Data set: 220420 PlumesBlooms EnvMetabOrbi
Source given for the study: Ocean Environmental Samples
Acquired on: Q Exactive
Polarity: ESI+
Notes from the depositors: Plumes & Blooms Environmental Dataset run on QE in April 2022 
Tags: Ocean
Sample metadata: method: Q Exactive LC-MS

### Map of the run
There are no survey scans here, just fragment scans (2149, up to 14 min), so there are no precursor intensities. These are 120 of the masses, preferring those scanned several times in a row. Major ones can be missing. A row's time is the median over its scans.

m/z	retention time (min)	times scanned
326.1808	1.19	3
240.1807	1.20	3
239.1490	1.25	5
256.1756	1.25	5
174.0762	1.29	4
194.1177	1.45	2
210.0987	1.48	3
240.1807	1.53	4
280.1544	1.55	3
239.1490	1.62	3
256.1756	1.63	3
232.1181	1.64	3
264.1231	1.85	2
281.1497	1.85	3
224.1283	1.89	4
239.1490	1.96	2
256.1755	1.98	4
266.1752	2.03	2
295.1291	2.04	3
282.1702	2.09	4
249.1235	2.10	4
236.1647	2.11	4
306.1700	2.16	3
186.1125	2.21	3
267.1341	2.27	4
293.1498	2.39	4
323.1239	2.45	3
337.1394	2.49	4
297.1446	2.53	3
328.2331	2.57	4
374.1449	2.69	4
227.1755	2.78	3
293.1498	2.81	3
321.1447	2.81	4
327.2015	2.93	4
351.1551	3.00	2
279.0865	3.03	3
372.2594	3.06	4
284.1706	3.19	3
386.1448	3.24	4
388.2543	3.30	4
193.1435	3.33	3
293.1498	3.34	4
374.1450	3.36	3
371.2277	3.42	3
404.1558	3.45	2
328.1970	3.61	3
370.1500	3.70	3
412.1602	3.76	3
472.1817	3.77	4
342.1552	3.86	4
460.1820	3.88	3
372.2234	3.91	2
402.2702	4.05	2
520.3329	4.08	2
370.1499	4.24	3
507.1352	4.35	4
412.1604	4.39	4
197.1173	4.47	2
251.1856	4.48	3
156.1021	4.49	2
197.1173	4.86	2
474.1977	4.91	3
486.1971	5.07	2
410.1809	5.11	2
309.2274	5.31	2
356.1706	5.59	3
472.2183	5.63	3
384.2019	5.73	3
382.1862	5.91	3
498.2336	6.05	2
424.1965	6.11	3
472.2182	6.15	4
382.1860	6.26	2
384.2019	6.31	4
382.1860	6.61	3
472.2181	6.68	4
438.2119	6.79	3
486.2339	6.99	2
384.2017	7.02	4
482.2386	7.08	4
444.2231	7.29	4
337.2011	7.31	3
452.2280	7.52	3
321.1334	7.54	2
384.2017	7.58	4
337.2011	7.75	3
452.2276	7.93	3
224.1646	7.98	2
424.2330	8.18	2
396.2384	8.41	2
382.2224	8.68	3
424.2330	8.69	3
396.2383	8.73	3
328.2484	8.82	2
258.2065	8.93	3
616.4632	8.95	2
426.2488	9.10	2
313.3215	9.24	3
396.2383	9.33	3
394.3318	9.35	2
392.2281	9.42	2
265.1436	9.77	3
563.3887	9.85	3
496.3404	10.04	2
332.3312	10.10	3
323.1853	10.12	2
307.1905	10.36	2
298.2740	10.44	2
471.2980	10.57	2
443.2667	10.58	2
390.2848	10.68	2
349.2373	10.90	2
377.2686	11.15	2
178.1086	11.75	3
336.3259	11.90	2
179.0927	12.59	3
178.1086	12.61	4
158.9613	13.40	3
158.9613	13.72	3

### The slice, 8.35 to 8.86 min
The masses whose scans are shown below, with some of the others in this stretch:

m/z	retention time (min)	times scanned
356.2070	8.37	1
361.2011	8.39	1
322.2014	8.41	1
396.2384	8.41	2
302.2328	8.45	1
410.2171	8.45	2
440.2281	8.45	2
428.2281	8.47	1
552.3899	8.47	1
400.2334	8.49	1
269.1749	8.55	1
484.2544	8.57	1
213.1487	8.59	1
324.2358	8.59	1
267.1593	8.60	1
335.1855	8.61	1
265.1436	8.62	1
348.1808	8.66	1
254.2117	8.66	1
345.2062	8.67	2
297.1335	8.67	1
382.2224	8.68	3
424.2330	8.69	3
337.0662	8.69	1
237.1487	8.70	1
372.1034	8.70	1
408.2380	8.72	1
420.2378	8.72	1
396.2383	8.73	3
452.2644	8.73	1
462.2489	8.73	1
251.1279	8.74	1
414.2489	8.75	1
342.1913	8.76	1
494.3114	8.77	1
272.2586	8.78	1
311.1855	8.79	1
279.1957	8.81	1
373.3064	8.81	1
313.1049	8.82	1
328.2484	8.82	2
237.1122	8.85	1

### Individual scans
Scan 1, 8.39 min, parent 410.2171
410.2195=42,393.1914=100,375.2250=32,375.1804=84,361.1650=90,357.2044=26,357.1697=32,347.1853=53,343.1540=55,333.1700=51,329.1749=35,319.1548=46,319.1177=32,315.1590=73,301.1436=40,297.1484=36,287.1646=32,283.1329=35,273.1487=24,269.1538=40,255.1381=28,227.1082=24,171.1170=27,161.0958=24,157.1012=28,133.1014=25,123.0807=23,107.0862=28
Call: C21H32NO7+; most likely C21H28O7 as [M+NH4]+. No structure assigned. (p = 0.97).
Peak formulas, by exact mass: 107.0862 C8H11+; 123.0807 C8H11O+; 133.1014 C10H13+; 157.1012 C12H13+; 161.0958 C11H13O+; 171.1170 C13H15+; 269.1538 C18H21O2+; 273.1487 C17H21O3+ (loss of C4H11NO4); 283.1329 C18H19O3+; 287.1646 C18H23O3+ (loss of C3H9NO4); 297.1484 C19H21O3+; 301.1436 C18H21O4+; 315.1590 C19H23O4+; 319.1548 C18H23O5+ (loss of C3H9NO2); 329.1749 C20H25O4+; 333.1700 C19H25O5+ (loss of C2H7NO2); 343.1540 C20H23O5+; 347.1853 C20H27O5+ (loss of CH5NO2); 357.1697 C21H25O5+ (loss of 2 H2O + NH3); 361.1650 C20H25O6+; 375.1804 C21H27O6+ (loss of H2O + NH3); 393.1914 C21H29O7+ (loss of NH3); 410.2195 precursor

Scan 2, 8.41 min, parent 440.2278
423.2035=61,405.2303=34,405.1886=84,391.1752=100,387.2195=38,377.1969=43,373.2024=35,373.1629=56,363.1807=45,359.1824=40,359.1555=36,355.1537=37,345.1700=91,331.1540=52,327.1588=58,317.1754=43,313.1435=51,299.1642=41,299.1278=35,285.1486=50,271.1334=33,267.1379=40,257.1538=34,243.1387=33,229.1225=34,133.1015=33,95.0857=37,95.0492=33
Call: C22H34NO8+; most likely C22H30O8 as [M+NH4]+. No structure assigned. (p = 0.93).
Peak formulas, by exact mass: 95.0492 C6H7O+; 95.0857 C7H11+; 133.1015 C10H13+; 229.1225 C15H17O2+; 243.1387 C16H19O2+ (loss of C6H15NO6); 257.1538 C17H21O2+ (loss of C5H13NO6); 299.1642 C19H23O3+; 313.1435 C19H21O4+; 317.1754 C19H25O4+ (loss of C3H9NO4); 327.1588 C20H23O4+; 331.1540 C19H23O5+; 345.1700 C20H25O5+; 355.1537 C21H23O5+; 363.1807 C20H27O6+ (loss of C2H7NO2); 377.1969 C21H29O6+ (loss of CH5NO2); 391.1752 C21H27O7+

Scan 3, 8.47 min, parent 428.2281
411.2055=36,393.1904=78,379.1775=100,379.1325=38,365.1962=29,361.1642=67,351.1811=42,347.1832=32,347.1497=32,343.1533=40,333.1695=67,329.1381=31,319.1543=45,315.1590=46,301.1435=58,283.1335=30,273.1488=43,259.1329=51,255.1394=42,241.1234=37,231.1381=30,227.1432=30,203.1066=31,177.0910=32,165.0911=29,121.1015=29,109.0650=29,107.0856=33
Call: C21H34NO8+; most likely C21H30O8 as [M+NH4]+. No structure assigned. (p = 0.93).
Peak formulas, by exact mass: 107.0856 C8H11+; 109.0650 C7H9O+; 121.1015 C9H13+; 165.0911 C10H13O2+; 177.0910 C11H13O2+; 203.1066 C13H15O2+; 227.1432 C16H19O+; 231.1381 C15H19O2+ (loss of C6H15NO6); 283.1335 C18H19O3+; 301.1435 C18H21O4+; 315.1590 C19H23O4+; 319.1543 C18H23O5+; 329.1381 C19H21O5+; 333.1695 C19H25O5+; 343.1533 C20H23O5+; 347.1497 C19H23O6+; 351.1811 C19H27O6+ (loss of C2H7NO2); 361.1642 C20H25O6+; 365.1962 C20H29O6+ (loss of CH5NO2); 393.1904 C21H29O7+ (loss of H2O + NH3)

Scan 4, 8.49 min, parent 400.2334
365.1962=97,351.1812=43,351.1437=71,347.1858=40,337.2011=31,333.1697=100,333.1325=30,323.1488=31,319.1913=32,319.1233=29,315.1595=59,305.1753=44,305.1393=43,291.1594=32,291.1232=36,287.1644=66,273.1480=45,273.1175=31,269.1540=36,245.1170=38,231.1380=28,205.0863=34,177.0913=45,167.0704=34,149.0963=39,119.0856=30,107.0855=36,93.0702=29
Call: C20H34NO7+; most likely C20H30O7 as [M+NH4]+. No structure assigned. (p = 0.91).
Peak formulas, by exact mass: 93.0702 C7H9+; 107.0855 C8H11+; 119.0856 C9H11+; 149.0963 C10H13O+; 167.0704 C9H11O3+; 177.0913 C11H13O2+; 205.0863 C12H13O3+; 269.1540 C18H21O2+; 273.1480 C17H21O3+; 287.1644 C18H23O3+; 291.1594 C17H23O4+; 305.1393 C17H21O5+; 305.1753 C18H25O4+; 315.1595 C19H23O4+; 319.1913 C19H27O4+; 323.1488 C17H23O6+; 333.1697 C19H25O5+; 337.2011 C19H29O5+ (loss of CH5NO2); 347.1858 C20H27O5+ (loss of 2 H2O + NH3); 351.1812 C19H27O6+; 365.1962 C20H29O6+ (loss of H2O + NH3)

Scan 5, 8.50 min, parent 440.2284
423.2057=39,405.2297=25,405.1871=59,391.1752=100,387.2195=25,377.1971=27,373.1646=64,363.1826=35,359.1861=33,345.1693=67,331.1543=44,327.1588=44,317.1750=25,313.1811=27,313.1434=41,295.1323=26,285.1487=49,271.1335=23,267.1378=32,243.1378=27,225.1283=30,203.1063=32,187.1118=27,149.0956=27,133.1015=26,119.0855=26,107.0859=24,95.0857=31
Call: C22H34NO8+; most likely C22H30O8 as [M+NH4]+. No structure assigned. This scan alone may not settle the call. (p = 0.93).
Peak formulas, by exact mass: 95.0857 C7H11+; 107.0859 C8H11+; 119.0855 C9H11+; 133.1015 C10H13+; 149.0956 C10H13O+; 187.1118 C13H15O+; 203.1063 C13H15O2+; 225.1283 C16H17O+; 243.1378 C16H19O2+ (loss of C6H15NO6); 295.1323 C19H19O3+; 313.1434 C19H21O4+; 313.1811 C20H25O3+; 317.1750 C19H25O4+ (loss of C3H9NO4); 327.1588 C20H23O4+; 331.1543 C19H23O5+; 345.1693 C20H25O5+; 359.1861 C21H27O5+; 373.1646 C21H25O6+; 377.1971 C21H29O6+ (loss of CH5NO2); 391.1752 C21H27O7+

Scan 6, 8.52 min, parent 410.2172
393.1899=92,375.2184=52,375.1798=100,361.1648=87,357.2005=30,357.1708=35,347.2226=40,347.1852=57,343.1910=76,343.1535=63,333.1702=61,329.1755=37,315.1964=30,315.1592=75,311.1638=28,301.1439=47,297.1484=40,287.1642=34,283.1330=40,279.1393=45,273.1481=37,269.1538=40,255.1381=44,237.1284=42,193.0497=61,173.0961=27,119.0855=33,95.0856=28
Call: C21H32NO7+; most likely C21H28O7 as [M+NH4]+. No structure assigned. (p = 0.93).
Peak formulas, by exact mass: 95.0856 C7H11+; 119.0855 C9H11+; 173.0961 C12H13O+; 193.0497 C10H9O4+; 269.1538 C18H21O2+; 273.1481 C17H21O3+ (loss of C4H11NO4); 279.1393 C19H19O2+; 283.1330 C18H19O3+; 287.1642 C18H23O3+ (loss of C3H9NO4); 297.1484 C19H21O3+; 301.1439 C18H21O4+; 311.1638 C20H23O3+; 315.1592 C19H23O4+; 315.1964 C20H27O3+ (loss of CH5NO4); 329.1755 C20H25O4+; 333.1702 C19H25O5+ (loss of C2H7NO2); 343.1535 C20H23O5+; 347.1852 C20H27O5+ (loss of CH5NO2); 357.1708 C21H25O5+ (loss of 2 H2O + NH3); 361.1648 C20H25O6+; 375.1798 C21H27O6+ (loss of H2O + NH3); 393.1899 C21H29O7+ (loss of NH3)

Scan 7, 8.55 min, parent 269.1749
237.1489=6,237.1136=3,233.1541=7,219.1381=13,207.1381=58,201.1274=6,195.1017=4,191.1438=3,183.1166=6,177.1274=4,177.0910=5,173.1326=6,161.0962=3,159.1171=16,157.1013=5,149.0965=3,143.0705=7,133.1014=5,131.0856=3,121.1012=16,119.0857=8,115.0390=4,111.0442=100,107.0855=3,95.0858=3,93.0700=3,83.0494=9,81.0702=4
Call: C15H25O4+; most likely C15H24O4 as [M+H]+. No structure assigned. (p = 0.73).
Peak formulas, by exact mass: 83.0494 C5H7O+ (loss of C10H18O3); 111.0442 C6H7O2+ (loss of C9H18O2); 115.0390 C5H7O3+ (loss of C10H18O); 119.0857 C9H11+ (loss of C6H14O4); 121.1012 C9H13+ (loss of C6H12O4); 133.1014 C10H13+ (loss of C5H12O4); 143.0705 C7H11O3+ (loss of C8H14O); 157.1013 C12H13+; 159.1171 C12H15+; 173.1326 C13H17+; 183.1166 C14H15+; 201.1274 C14H17O+; 207.1381 C13H19O2+ (loss of C2H6O2); 219.1381 C14H19O2+; 233.1541 C15H21O2+ (loss of 2 H2O); 237.1489 C14H21O3+ (loss of CH4O)

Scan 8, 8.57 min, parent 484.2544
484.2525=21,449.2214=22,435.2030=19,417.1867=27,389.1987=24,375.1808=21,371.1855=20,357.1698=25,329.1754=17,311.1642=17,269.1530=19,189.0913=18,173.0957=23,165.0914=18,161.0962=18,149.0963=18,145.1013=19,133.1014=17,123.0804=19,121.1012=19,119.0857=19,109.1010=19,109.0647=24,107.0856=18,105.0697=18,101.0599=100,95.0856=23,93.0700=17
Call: C24H38NO9+; most likely C24H34O9 as [M+NH4]+. No structure assigned. (p = 0.95).
Peak formulas, by exact mass: 93.0700 C7H9+; 95.0856 C7H11+; 101.0599 C5H9O2+; 105.0697 C8H9+; 107.0856 C8H11+; 109.0647 C7H9O+; 109.1010 C8H13+; 119.0857 C9H11+; 121.1012 C9H13+; 123.0804 C8H11O+; 133.1014 C10H13+; 145.1013 C11H13+; 149.0963 C10H13O+; 161.0962 C11H13O+; 165.0914 C10H13O2+; 173.0957 C12H13O+; 189.0913 C12H13O2+; 357.1698 C21H25O5+; 371.1855 C22H27O5+; 375.1808 C21H27O6+; 435.2030 C23H31O8+; 484.2525 precursor

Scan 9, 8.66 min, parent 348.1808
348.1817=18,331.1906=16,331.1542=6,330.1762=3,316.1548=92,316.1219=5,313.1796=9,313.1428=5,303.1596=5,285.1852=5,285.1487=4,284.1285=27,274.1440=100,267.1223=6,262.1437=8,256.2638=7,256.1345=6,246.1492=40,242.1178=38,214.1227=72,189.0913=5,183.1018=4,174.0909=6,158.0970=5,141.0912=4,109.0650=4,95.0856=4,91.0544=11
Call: Composition C19H26NO5+; not identified further. (p = 1.00).
Peak formulas, by exact mass: 91.0544 C7H7+; 141.0912 C8H13O2+; 158.0970 C11H12N+ (loss of C8H14O5); 174.0909 C11H12NO+ (loss of C8H14O4); 183.1018 C10H15O3+ (loss of C9H11NO2); 189.0913 C12H13O2+ (loss of C7H13NO3); 214.1227 C14H16NO+ (loss of C5H10O4); 242.1178 C15H16NO2+ (loss of C4H10O3); 246.1492 C15H20NO2+ (loss of C4H6O3); 262.1437 C15H20NO3+ (loss of C4H6O2); 267.1223 C14H19O5+ (loss of C5H7N); 274.1440 C16H20NO3+ (loss of C3H6O2); 284.1285 C17H18NO3+; 303.1596 C18H23O4+ (loss of CH3NO); 313.1428 C19H21O4+ (loss of H2O + NH3); 316.1548 C18H22NO4+ (loss of CH4O); 331.1542 C19H23O5+ (loss of NH3); 348.1817 precursor

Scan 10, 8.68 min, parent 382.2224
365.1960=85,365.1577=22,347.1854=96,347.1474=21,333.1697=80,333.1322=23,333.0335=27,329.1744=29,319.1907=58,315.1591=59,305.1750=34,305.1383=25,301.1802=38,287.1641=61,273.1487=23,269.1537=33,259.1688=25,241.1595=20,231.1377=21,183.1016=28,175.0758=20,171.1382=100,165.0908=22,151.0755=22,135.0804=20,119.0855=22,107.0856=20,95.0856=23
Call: C20H32NO6+; most likely C20H28O6 as [M+NH4]+. No structure assigned. (p = 0.94).
Peak formulas, by exact mass: 95.0856 C7H11+; 107.0856 C8H11+; 119.0855 C9H11+; 135.0804 C9H11O+; 151.0755 C9H11O2+; 165.0908 C10H13O2+; 171.1382 C10H19O2+; 175.0758 C11H11O2+; 183.1016 C10H15O3+ (loss of C10H17NO3); 231.1377 C15H19O2+ (loss of C5H13NO4); 241.1595 C17H21O+; 259.1688 C17H23O2+ (loss of C3H9NO4); 269.1537 C18H21O2+; 273.1487 C17H21O3+; 287.1641 C18H23O3+; 301.1802 C19H25O3+; 305.1383 C17H21O5+; 305.1750 C18H25O4+ (loss of C2H7NO2); 315.1591 C19H23O4+; 319.1907 C19H27O4+ (loss of CH5NO2); 329.1744 C20H25O4+ (loss of 2 H2O + NH3); 333.1697 C19H25O5+; 347.1854 C20H27O5+ (loss of H2O + NH3); 365.1960 C20H29O6+ (loss of NH3)

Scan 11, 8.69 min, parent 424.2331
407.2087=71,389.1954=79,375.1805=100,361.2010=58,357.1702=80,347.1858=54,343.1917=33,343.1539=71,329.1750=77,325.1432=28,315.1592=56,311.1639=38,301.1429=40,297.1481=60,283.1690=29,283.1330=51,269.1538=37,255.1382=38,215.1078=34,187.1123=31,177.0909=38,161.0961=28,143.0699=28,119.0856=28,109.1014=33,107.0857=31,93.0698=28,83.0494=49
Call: C22H34NO7+; most likely C22H30O7 as [M+NH4]+. No structure assigned. (p = 0.97).
Peak formulas, by exact mass: 83.0494 C5H7O+; 93.0698 C7H9+; 107.0857 C8H11+; 109.1014 C8H13+; 119.0856 C9H11+; 143.0699 C7H11O3+; 161.0961 C11H13O+; 177.0909 C11H13O2+; 187.1123 C13H15O+; 215.1078 C14H15O2+; 283.1690 C19H23O2+; 297.1481 C19H21O3+; 311.1639 C20H23O3+; 315.1592 C19H23O4+; 325.1432 C20H21O4+; 329.1750 C20H25O4+; 343.1539 C20H23O5+; 343.1917 C21H27O4+; 347.1858 C20H27O5+ (loss of C2H7NO2); 357.1702 C21H25O5+; 361.2010 C21H29O5+ (loss of CH5NO2); 375.1805 C21H27O6+; 389.1954 C22H29O6+ (loss of H2O + NH3)

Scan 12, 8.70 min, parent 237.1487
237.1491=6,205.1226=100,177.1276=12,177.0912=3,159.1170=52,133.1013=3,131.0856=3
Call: Composition C14H21O3+; not identified further. (p = 1.00).
Peak formulas, by exact mass: 159.1170 C12H15+ (loss of C2H6O3); 177.1276 C12H17O+ (loss of C2H4O2); 205.1226 C13H17O2+ (loss of CH4O); 237.1491 precursor

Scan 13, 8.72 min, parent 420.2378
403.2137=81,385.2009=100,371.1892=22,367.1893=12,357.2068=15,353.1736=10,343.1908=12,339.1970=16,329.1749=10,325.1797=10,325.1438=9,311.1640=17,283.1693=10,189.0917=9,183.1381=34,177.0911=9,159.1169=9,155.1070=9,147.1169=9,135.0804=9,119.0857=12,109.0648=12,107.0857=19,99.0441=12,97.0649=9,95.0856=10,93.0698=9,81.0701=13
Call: C23H34NO6+; most likely C23H30O6 as [M+NH4]+. No structure assigned. (p = 0.99).
Peak formulas, by exact mass: 81.0701 C6H9+; 93.0698 C7H9+; 95.0856 C7H11+; 97.0649 C6H9O+; 99.0441 C5H7O2+; 107.0857 C8H11+; 109.0648 C7H9O+; 119.0857 C9H11+; 135.0804 C9H11O+; 147.1169 C11H15+; 155.1070 C9H15O2+; 159.1169 C12H15+; 177.0911 C11H13O2+; 183.1381 C11H19O2+; 189.0917 C12H13O2+; 283.1693 C19H23O2+ (loss of C4H11NO4); 311.1640 C20H23O3+; 325.1438 C20H21O4+; 325.1797 C21H25O3+; 329.1749 C20H25O4+ (loss of C3H9NO2); 339.1970 C22H27O3+; 343.1908 C21H27O4+ (loss of C2H7NO2); 357.2068 C22H29O4+ (loss of CH5NO2); 367.1893 C23H27O4+ (loss of 2 H2O + NH3); 385.2009 C23H29O5+ (loss of H2O + NH3)

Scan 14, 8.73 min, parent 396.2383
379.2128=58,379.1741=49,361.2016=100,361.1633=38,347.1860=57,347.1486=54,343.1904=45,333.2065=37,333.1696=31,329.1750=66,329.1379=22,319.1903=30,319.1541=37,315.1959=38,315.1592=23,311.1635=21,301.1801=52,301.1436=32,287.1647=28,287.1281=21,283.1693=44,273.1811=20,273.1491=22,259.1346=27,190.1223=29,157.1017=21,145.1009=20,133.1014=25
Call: Composition C21H34NO6+; not identified further. (p = 1.00).
Peak formulas, by exact mass: 133.1014 C10H13+; 145.1009 C11H13+; 157.1017 C12H13+; 190.1223 C12H16NO+; 283.1693 C19H23O2+; 287.1647 C18H23O3+; 301.1436 C18H21O4+; 301.1801 C19H25O3+; 311.1635 C20H23O3+; 315.1592 C19H23O4+; 315.1959 C20H27O3+; 319.1541 C18H23O5+; 319.1903 C19H27O4+ (loss of C2H7NO2); 329.1750 C20H25O4+; 333.1696 C19H25O5+; 333.2065 C20H29O4+ (loss of CH5NO2); 343.1904 C21H27O4+ (loss of 2 H2O + NH3); 347.1860 C20H27O5+; 361.2016 C21H29O5+ (loss of H2O + NH3); 379.2128 C21H31O6+ (loss of NH3)

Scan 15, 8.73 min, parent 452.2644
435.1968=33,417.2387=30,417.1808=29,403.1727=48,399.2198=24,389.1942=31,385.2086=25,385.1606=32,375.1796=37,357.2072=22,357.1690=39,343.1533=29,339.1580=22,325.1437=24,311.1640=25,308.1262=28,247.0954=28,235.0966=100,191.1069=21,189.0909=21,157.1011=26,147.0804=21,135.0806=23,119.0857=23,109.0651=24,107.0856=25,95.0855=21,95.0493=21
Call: Composition C24H38NO7+; not identified further. (p = 0.93).
Peak formulas, by exact mass: 95.0493 C6H7O+; 95.0855 C7H11+; 107.0856 C8H11+; 109.0651 C7H9O+; 119.0857 C9H11+; 135.0806 C9H11O+; 147.0804 C10H11O+; 157.1011 C12H13+; 189.0909 C12H13O2+; 191.1069 C12H15O2+; 235.0966 C13H15O4+; 308.1262 C16H20O6+•; 357.1690 C21H25O5+; 357.2072 C22H29O4+; 375.1796 C21H27O6+; 385.2086 C19H31NO7+•

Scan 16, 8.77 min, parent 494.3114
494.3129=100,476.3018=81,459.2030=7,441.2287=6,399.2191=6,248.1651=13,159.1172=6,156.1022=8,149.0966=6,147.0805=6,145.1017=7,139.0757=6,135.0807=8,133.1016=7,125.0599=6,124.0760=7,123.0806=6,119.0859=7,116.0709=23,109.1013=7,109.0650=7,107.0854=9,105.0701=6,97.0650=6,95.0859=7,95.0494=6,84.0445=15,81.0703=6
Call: Composition C27H44NO7+; not identified further. (p = 1.00).
Peak formulas, by exact mass: 81.0703 C6H9+; 84.0445 C4H6NO+; 95.0494 C6H7O+; 95.0859 C7H11+; 97.0650 C6H9O+; 105.0701 C8H9+; 107.0854 C8H11+; 109.0650 C7H9O+; 109.1013 C8H13+; 116.0709 C5H10NO2+; 119.0859 C9H11+; 123.0806 C8H11O+; 124.0760 C7H10NO+; 125.0599 C7H9O2+; 133.1016 C10H13+; 135.0807 C9H11O+; 139.0757 C8H11O2+; 145.1017 C11H13+; 147.0805 C10H11O+; 149.0966 C10H13O+; 156.1022 C8H14NO2+; 159.1172 C12H15+; 248.1651 C15H22NO2+; 476.3018 C27H42NO6+ (loss of H2O); 494.3129 precursor

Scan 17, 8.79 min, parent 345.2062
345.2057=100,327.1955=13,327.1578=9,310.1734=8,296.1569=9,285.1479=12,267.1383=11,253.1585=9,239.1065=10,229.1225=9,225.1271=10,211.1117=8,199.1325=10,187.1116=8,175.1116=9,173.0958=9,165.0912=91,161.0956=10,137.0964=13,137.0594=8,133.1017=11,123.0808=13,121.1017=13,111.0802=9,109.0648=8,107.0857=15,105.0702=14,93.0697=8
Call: Composition C21H29O4+; not identified further. (p = 1.00).
Peak formulas, by exact mass: 93.0697 C7H9+; 105.0702 C8H9+; 107.0857 C8H11+; 109.0648 C7H9O+; 111.0802 C7H11O+; 121.1017 C9H13+; 123.0808 C8H11O+; 133.1017 C10H13+; 137.0594 C8H9O2+; 137.0964 C9H13O+; 161.0956 C11H13O+ (loss of C10H16O3); 165.0912 C10H13O2+ (loss of C11H16O2); 173.0958 C12H13O+ (loss of C9H16O3); 175.1116 C12H15O+ (loss of C9H14O3); 187.1116 C13H15O+ (loss of C8H14O3); 199.1325 C11H19O3+ (loss of C10H10O); 211.1117 C15H15O+ (loss of C6H14O3); 225.1271 C16H17O+ (loss of C5H12O3); 229.1225 C15H17O2+ (loss of C6H12O2); 253.1585 C18H21O+ (loss of C3H8O3); 267.1383 C18H19O2+; 285.1479 C18H21O3+ (loss of C3H8O); 327.1955 C21H27O3+ (loss of H2O); 345.2057 precursor

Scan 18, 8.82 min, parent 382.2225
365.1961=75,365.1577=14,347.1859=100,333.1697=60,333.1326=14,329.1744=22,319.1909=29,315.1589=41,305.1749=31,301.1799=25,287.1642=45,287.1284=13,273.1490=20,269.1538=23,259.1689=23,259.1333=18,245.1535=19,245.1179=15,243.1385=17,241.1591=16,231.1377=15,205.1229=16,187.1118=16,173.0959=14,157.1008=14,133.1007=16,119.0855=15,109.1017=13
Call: C20H32NO6+; most likely C20H28O6 as [M+NH4]+. No structure assigned. (p = 0.97).
Peak formulas, by exact mass: 109.1017 C8H13+; 119.0855 C9H11+; 133.1007 C10H13+; 157.1008 C12H13+; 173.0959 C12H13O+; 187.1118 C13H15O+ (loss of C7H17NO5); 205.1229 C13H17O2+ (loss of C7H15NO4); 231.1377 C15H19O2+ (loss of C5H13NO4); 241.1591 C17H21O+; 245.1535 C16H21O2+ (loss of C4H11NO4); 259.1689 C17H23O2+ (loss of C3H9NO4); 269.1538 C18H21O2+; 273.1490 C17H21O3+; 287.1284 C17H19O4+; 287.1642 C18H23O3+; 301.1799 C19H25O3+; 305.1749 C18H25O4+ (loss of C2H7NO2); 315.1589 C19H23O4+; 319.1909 C19H27O4+ (loss of CH5NO2); 329.1744 C20H25O4+ (loss of 2 H2O + NH3); 333.1697 C19H25O5+; 347.1859 C20H27O5+ (loss of H2O + NH3); 365.1961 C20H29O6+ (loss of NH3)

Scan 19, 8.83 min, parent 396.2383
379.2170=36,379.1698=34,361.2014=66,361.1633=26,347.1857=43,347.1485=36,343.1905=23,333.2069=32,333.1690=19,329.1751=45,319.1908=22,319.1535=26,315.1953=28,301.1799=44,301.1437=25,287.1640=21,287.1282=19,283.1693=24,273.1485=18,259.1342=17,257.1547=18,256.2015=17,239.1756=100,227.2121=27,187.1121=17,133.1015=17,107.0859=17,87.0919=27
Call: C21H34NO6+; most likely C21H30O6 as [M+NH4]+. No structure assigned. (p = 0.94).
Peak formulas, by exact mass: 107.0859 C8H11+; 133.1015 C10H13+; 187.1121 C13H15O+; 283.1693 C19H23O2+; 287.1640 C18H23O3+; 301.1437 C18H21O4+; 301.1799 C19H25O3+; 315.1953 C20H27O3+; 319.1535 C18H23O5+; 319.1908 C19H27O4+ (loss of C2H7NO2); 329.1751 C20H25O4+; 333.1690 C19H25O5+; 333.2069 C20H29O4+ (loss of CH5NO2); 343.1905 C21H27O4+ (loss of 2 H2O + NH3); 347.1857 C20H27O5+; 361.2014 C21H29O5+ (loss of H2O + NH3)

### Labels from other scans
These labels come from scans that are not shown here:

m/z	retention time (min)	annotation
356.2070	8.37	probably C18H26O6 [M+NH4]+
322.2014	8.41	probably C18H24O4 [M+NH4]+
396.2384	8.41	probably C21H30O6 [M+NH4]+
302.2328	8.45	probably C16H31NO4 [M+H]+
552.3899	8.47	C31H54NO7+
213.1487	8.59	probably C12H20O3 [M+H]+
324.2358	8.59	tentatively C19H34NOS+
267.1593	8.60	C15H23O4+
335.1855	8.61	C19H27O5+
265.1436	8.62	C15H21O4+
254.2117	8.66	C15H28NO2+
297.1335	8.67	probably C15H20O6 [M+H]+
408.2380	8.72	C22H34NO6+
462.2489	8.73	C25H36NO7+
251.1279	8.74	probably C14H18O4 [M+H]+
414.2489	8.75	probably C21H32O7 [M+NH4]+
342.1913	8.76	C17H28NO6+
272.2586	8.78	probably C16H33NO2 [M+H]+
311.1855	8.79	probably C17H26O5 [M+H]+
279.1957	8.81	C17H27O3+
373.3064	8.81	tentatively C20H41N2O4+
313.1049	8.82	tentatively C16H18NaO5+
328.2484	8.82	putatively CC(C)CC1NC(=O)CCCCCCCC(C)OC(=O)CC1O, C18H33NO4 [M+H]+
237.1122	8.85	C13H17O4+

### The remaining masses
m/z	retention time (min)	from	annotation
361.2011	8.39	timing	probably [M+H-H2O]+ of the molecule that gives 396.2384 (C21H30O6)
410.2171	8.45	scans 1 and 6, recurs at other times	probably C21H28O7 [M+NH4]+ (perhaps background, or a peak's tail)
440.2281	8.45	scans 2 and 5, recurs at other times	probably C22H30O8 [M+NH4]+ (perhaps background, or a peak's tail)
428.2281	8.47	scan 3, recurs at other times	probably C21H30O8 [M+NH4]+ (perhaps background, or a peak's tail)
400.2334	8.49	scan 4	probably C20H30O7 [M+NH4]+
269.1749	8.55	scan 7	probably C15H24O4 [M+H]+
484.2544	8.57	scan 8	probably C24H34O9 [M+NH4]+
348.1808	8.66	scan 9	C19H26NO5+
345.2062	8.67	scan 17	C21H29O4+
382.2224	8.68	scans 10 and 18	probably C20H28O6 [M+NH4]+
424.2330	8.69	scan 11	probably C22H30O7 [M+NH4]+
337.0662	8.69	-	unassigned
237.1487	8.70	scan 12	C14H21O3+
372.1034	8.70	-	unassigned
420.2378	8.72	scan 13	probably C23H30O6 [M+NH4]+
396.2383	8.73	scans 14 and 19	probably C21H30O6 [M+NH4]+
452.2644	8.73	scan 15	C24H38NO7+
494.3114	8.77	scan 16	C27H44NO7+

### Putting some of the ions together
- At 8.41 min, 2 masses probably come from one molecule, C21H30O6: 396.2384 [M+NH4]+ and 361.2011 [M+H-H2O]+.